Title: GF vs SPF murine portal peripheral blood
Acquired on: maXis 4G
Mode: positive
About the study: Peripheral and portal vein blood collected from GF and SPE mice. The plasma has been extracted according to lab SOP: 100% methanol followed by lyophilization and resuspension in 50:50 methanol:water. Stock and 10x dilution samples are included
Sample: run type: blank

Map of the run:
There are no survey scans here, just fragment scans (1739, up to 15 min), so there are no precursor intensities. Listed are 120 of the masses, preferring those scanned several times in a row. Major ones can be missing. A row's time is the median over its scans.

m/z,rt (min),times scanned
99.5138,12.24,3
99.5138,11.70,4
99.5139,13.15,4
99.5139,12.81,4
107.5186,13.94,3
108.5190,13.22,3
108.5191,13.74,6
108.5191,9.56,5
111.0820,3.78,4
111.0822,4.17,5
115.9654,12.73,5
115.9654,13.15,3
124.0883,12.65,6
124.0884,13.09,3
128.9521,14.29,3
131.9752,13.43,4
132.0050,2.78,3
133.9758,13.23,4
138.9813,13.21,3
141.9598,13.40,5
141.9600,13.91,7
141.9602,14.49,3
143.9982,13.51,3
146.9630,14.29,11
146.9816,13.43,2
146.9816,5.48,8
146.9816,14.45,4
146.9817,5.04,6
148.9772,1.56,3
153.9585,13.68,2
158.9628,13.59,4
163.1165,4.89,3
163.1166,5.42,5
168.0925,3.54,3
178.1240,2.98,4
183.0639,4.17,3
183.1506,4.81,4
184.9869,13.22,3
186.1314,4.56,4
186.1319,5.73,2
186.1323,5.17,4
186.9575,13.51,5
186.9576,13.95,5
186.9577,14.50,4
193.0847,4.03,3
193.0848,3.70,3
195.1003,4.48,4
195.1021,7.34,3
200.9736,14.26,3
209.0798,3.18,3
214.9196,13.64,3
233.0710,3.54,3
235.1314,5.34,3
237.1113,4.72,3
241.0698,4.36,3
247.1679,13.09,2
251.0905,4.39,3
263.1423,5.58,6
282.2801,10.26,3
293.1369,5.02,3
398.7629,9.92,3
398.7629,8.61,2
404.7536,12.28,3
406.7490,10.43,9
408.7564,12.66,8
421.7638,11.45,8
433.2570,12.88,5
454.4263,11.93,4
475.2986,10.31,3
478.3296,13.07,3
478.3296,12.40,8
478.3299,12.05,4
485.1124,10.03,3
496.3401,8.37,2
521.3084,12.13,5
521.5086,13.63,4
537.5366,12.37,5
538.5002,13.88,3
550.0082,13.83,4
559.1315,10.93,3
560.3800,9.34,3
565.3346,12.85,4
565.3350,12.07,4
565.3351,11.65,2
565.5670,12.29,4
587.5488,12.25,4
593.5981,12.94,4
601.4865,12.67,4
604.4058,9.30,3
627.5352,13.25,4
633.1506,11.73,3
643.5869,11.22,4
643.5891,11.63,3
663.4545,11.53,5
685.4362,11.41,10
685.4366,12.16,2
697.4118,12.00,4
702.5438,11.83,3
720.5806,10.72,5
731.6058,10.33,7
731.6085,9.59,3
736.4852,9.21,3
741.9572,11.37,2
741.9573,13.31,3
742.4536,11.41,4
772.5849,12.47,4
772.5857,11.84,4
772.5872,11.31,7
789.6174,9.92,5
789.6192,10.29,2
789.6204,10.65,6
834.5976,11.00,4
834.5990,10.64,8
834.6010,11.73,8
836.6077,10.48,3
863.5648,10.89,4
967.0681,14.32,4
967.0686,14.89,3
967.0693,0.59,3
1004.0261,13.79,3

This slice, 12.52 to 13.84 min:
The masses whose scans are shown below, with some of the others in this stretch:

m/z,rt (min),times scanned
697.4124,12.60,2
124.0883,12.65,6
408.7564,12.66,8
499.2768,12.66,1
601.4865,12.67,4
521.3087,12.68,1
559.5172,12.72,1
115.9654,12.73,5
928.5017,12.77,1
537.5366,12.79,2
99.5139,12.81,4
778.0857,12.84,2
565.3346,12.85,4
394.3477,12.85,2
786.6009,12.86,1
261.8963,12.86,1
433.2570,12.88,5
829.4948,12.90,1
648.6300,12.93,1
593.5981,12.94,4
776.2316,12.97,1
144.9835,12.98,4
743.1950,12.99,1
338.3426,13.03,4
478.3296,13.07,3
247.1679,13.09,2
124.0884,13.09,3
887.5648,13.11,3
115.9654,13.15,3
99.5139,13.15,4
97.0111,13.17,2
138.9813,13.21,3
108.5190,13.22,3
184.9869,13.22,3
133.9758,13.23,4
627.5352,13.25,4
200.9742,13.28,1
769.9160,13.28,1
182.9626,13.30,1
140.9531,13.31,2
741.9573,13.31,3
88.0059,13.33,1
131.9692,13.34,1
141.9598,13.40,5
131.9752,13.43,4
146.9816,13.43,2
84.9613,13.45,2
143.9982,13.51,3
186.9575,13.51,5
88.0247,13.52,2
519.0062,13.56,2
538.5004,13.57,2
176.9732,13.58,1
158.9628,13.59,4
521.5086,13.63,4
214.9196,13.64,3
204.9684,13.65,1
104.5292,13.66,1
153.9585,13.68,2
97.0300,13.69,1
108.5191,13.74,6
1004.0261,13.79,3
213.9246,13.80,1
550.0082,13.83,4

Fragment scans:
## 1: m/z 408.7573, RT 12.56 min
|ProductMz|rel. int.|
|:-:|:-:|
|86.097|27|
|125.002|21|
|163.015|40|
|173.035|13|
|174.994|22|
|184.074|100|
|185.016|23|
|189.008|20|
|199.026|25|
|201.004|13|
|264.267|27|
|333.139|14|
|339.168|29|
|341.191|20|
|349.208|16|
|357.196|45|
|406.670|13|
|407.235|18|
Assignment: Formula: undetermined. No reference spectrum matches.

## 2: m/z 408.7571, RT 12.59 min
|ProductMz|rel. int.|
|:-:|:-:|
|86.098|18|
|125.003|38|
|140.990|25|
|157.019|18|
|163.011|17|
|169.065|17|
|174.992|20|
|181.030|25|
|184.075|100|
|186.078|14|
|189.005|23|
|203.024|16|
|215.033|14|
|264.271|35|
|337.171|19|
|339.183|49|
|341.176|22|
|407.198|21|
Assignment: Formula: undetermined. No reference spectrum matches.

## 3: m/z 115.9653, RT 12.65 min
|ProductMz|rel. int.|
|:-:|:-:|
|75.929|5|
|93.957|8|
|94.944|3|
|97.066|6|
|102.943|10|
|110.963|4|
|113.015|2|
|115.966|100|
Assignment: Reads as inorganic or metal-containing ion. (p = 0.65)

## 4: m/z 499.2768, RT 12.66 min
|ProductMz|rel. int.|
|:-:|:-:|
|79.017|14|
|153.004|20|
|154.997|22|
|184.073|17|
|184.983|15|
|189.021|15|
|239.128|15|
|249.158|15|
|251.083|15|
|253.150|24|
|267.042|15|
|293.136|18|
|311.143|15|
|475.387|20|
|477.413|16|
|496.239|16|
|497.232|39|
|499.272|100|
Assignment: Formula: undetermined. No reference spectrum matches.

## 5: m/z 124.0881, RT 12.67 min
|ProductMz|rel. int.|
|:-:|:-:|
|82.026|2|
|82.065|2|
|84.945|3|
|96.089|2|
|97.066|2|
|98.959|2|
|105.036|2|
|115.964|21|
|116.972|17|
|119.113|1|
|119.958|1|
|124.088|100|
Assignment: Formula: undetermined. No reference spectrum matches.

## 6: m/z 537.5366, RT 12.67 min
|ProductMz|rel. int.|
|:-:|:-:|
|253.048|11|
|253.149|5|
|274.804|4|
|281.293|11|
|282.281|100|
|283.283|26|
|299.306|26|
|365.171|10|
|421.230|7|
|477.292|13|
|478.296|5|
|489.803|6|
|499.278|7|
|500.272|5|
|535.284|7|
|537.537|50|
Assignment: Ion C34H69N2O2+, likely [M+H]+ of C34H68N2O2; structure open. (p = 0.81).
Ranked candidates for C34H68N2O2 [M+H]+: N-[2-(hexadecanoylamino)ethyl]hexadecanamide, CCCCCCCCCCCCCCCC(=O)NCCNC(=O)CCCCCCCCCCCCCCC, p=0.29; 2-hexyl-N-[2-(2-hexyldecanoylamino)ethyl]decanamide, CCCCCCCCC(CCCCCC)C(=O)NCCNC(=O)C(CCCCCC)CCCCCCCC, p=0.05; something else, p=0.66

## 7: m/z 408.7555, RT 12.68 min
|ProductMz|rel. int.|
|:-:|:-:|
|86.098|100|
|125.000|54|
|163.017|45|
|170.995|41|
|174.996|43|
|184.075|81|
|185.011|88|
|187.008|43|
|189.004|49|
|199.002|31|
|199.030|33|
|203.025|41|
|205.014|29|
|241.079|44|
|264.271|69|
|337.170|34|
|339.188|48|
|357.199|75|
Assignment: Formula: undetermined. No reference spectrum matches.

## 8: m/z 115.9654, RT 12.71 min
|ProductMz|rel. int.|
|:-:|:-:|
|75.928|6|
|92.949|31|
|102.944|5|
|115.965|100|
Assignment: Reads as inorganic or metal-containing ion. This scan alone may not settle the call. (p = 0.74)

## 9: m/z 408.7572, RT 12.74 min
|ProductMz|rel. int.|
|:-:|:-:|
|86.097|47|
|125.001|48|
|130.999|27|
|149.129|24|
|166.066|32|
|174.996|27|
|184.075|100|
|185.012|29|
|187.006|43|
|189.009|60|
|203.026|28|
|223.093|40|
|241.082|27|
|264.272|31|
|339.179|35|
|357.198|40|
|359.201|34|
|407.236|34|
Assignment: Formula: undetermined. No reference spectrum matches.

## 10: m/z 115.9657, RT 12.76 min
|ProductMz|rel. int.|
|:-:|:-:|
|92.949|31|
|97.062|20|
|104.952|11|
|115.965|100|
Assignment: Reads as inorganic or metal-containing ion. This scan alone may not settle the call. (p = 0.76)

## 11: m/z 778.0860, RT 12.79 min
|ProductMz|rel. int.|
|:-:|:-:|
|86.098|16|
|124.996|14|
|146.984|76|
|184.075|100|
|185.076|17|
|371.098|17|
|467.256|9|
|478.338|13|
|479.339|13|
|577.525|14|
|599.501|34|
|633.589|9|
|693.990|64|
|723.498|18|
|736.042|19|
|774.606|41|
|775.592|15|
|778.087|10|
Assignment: Losses from the precursor: C3H6 to 736.042. Formula: undetermined. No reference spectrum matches.

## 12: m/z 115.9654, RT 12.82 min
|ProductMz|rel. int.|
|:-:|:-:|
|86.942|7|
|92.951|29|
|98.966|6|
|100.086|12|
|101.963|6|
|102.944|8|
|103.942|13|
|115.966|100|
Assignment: Reads as inorganic or metal-containing ion. (p = 0.65)

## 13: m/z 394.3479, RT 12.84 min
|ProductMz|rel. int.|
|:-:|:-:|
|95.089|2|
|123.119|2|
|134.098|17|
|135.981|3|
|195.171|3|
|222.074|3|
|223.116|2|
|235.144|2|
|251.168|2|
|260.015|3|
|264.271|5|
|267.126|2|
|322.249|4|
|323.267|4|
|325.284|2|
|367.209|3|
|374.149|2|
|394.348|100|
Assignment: Tentatively DODPA, CC(C)(C)CC(C)(C)c1ccc(Nc2ccc(C(C)(C)CC(C)(C)C)cc2)cc1 or a related isomer (C28H43N, [M+H]+).

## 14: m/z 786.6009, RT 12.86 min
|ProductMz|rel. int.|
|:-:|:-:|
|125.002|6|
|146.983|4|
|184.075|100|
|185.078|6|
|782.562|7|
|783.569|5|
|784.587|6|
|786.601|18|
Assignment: The ion is C44H85NO8P+. (p = 0.97) Likely class: Glycerophospholipids. This scan alone may not settle the call.

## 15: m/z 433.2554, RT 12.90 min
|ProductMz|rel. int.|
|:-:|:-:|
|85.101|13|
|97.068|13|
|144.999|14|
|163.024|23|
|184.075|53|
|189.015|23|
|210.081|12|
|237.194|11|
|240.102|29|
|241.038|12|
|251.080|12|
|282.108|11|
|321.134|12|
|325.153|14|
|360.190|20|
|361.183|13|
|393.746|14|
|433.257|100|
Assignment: Formula: undetermined. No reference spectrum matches.

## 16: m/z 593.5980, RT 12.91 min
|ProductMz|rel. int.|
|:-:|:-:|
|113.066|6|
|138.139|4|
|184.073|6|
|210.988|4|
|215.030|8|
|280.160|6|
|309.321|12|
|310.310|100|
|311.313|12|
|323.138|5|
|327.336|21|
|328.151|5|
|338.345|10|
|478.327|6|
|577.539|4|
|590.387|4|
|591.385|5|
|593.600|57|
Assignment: Tentative composition C38H77N2O2+.

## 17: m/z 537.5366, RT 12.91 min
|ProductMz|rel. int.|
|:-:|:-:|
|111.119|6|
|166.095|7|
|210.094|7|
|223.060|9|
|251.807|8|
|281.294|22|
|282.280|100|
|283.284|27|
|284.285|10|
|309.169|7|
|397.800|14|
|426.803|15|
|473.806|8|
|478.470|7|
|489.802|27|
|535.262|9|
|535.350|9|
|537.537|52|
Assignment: Tentative composition C34H69N2O2+.

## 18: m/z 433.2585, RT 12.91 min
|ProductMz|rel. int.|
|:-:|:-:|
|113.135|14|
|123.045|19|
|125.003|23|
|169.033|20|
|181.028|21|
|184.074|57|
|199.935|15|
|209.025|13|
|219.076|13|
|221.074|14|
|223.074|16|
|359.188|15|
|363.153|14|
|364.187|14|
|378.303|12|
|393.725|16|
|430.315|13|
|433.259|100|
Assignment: Formula: undetermined. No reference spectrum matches.

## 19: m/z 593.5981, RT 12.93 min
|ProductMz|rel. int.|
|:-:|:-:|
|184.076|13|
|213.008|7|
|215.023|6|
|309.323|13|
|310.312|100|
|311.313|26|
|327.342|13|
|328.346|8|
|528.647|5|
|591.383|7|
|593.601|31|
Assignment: [M+H]+ of C38H76N2O2; probably CCCCCCCCCCCCCCCCCC(=O)NCCNC(=O)CCCCCCCCCCCCCCCCC or a near isomer. (p = 0.71)

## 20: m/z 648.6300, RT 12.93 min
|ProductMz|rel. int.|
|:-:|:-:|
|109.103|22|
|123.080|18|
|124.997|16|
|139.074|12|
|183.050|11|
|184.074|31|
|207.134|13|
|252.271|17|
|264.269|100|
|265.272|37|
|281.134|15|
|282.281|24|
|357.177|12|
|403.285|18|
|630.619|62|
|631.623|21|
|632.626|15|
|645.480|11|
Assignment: Peaks explained: 630.619 C42H80NO2+, 282.281 C18H36NO+, 264.269 C18H34N+. [M+H]+ of Cer 18:1;O2/24:1, C42H81NO3 (rule-based lipid annotation).

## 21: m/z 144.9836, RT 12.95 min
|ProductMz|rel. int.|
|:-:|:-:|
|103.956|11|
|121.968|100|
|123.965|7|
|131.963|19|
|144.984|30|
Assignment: Tentative composition C5H2N2NaS+. The call may need more than this one scan. Some main peaks are unassigned, so the spectrum may be mixed.

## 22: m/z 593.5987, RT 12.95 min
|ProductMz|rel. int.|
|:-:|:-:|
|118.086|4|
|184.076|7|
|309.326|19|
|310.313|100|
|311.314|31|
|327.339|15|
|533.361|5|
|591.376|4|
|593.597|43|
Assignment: Ion C38H77N2O2+, likely [M+H]+ of C38H76N2O2; structure open. This scan alone may not settle the call. (p = 0.70).
Ranked candidates for C38H76N2O2 [M+H]+: CCCCCCCCCCCCCCCCCC(=O)NCCNC(=O)CCCCCCCCCCCCCCCCC, p=0.30; CC(C)CCCCCCCCCCCCCCC(=O)NCCNC(=O)CCCCCCCCCCCCCCC(C)C, p=0.06; something else, p=0.64

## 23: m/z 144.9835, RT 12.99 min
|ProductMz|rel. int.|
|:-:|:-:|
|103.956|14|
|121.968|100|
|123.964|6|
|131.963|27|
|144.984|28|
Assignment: Tentative composition C5H2N2NaS+. The call may need more than this one scan. Some main peaks are unassigned, so the spectrum may be mixed.

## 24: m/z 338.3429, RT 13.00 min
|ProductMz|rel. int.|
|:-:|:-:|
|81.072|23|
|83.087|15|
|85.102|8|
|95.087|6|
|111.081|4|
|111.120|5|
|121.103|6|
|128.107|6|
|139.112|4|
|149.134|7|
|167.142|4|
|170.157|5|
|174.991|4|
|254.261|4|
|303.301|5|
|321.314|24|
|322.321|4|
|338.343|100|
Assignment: The ion is C22H44NO+.

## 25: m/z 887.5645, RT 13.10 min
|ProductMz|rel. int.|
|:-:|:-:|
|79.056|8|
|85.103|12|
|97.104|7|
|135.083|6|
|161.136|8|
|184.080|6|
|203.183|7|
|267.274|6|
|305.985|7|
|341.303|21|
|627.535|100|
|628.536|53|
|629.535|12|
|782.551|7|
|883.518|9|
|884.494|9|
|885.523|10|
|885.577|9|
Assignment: Assigned product ions: 629.535 C44H69O2+, 627.535 C41H71O4+. Likely the lipid PI 38:4 (C47H83O13P, [M+H]+). (p = 0.85)

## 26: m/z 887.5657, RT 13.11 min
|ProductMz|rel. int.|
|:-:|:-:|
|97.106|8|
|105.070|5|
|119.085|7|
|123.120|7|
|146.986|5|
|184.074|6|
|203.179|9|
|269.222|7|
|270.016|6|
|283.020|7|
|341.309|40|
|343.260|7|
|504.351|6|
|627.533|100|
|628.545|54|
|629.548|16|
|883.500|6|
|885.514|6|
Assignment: Ion C47H84O13P+, likely [M+H]+ of C47H83O13P; structure open. (p = 0.94)

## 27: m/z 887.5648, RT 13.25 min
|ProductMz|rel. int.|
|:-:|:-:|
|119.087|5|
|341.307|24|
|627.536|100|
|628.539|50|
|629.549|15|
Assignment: Ion C47H84O13P+, likely [M+H]+ of C47H83O13P; structure open. (p = 0.97) Likely class: Glycerophospholipids.

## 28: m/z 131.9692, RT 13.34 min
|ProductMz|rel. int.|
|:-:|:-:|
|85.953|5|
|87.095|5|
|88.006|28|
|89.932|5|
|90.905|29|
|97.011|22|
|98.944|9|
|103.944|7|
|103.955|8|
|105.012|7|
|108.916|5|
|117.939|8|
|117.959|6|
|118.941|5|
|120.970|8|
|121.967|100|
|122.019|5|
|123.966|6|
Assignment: Reads as inorganic or metal-containing ion. (p = 0.65)

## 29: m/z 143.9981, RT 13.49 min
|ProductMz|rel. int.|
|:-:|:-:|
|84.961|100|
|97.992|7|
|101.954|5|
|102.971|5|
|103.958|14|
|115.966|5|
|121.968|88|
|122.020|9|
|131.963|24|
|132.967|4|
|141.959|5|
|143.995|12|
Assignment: Reads as inorganic or metal-containing ion. (p = 0.80)

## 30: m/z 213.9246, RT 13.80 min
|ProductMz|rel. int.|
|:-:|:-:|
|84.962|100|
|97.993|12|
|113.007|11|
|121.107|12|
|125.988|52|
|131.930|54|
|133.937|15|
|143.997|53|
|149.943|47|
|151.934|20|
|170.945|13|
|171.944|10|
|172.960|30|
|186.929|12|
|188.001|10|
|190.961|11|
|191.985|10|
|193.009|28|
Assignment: Reads as inorganic or metal-containing ion. (p = 0.65)

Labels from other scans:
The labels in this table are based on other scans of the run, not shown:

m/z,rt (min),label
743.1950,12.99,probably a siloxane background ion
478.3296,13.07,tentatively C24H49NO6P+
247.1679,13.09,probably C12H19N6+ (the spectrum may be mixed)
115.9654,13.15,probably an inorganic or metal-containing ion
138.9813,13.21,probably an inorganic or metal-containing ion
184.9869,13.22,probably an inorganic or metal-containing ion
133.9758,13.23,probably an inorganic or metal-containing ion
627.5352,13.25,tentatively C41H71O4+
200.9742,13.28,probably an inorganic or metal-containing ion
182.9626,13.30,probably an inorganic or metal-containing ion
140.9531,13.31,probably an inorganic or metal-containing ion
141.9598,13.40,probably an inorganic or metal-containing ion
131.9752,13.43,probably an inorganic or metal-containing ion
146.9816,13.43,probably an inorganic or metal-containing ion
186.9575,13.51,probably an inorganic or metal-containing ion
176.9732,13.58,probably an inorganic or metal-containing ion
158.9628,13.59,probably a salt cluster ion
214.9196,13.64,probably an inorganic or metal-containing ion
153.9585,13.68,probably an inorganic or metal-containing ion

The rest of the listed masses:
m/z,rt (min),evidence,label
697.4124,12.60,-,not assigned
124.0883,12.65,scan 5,not assigned
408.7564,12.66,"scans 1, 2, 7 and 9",not assigned
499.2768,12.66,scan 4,not assigned
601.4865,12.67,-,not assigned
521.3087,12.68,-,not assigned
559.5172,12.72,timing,probably [M+Na]+ of the molecule that gives 537.5366 (C34H68N2O2)
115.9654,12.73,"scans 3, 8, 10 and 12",probably an inorganic or metal-containing ion
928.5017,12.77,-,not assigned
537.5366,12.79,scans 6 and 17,probably C34H68N2O2 [M+H]+
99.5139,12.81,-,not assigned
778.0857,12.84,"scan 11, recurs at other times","not assigned (perhaps background, or a peak's tail)"
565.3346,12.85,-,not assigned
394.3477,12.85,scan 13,"tentatively DODPA or an isomer, C28H43N [M+H]+, usually a lab contaminant"
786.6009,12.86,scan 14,probably C44H85NO8P+
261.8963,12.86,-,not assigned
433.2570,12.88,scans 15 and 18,not assigned
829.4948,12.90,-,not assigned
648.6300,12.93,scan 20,"Cer 18:1;O2/24:1, C42H81NO3 [M+H]+"
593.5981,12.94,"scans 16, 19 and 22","likely CCCCCCCCCCCCCCCCCC(=O)NCCNC(=O)CCCCCCCCCCCCCCCCC or an isomer, C38H76N2O2 [M+H]+, usually a lab contaminant"
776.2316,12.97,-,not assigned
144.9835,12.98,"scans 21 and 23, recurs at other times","tentatively C5H2N2NaS+ (the spectrum may be mixed) (perhaps background, or a peak's tail)"
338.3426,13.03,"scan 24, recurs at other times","probably C22H44NO+ (perhaps background, or a peak's tail)"
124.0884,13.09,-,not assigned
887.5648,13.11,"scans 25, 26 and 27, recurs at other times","likely PI 38:4, C47H83O13P [M+H]+ (perhaps background, or a peak's tail)"
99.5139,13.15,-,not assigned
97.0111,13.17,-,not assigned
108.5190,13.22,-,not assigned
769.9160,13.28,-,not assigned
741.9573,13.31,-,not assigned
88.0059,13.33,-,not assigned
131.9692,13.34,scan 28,probably an inorganic or metal-containing ion
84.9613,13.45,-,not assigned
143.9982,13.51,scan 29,probably an inorganic or metal-containing ion
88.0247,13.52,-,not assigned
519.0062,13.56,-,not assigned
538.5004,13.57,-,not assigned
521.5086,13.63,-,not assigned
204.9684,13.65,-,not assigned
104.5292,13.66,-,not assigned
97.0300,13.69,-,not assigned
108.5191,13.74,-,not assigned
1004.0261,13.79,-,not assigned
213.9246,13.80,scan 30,probably an inorganic or metal-containing ion
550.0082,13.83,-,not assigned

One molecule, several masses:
- At 12.79 min, 2 masses probably come from one molecule, C34H68N2O2: 537.5366 [M+H]+ and 559.5172 [M+Na]+.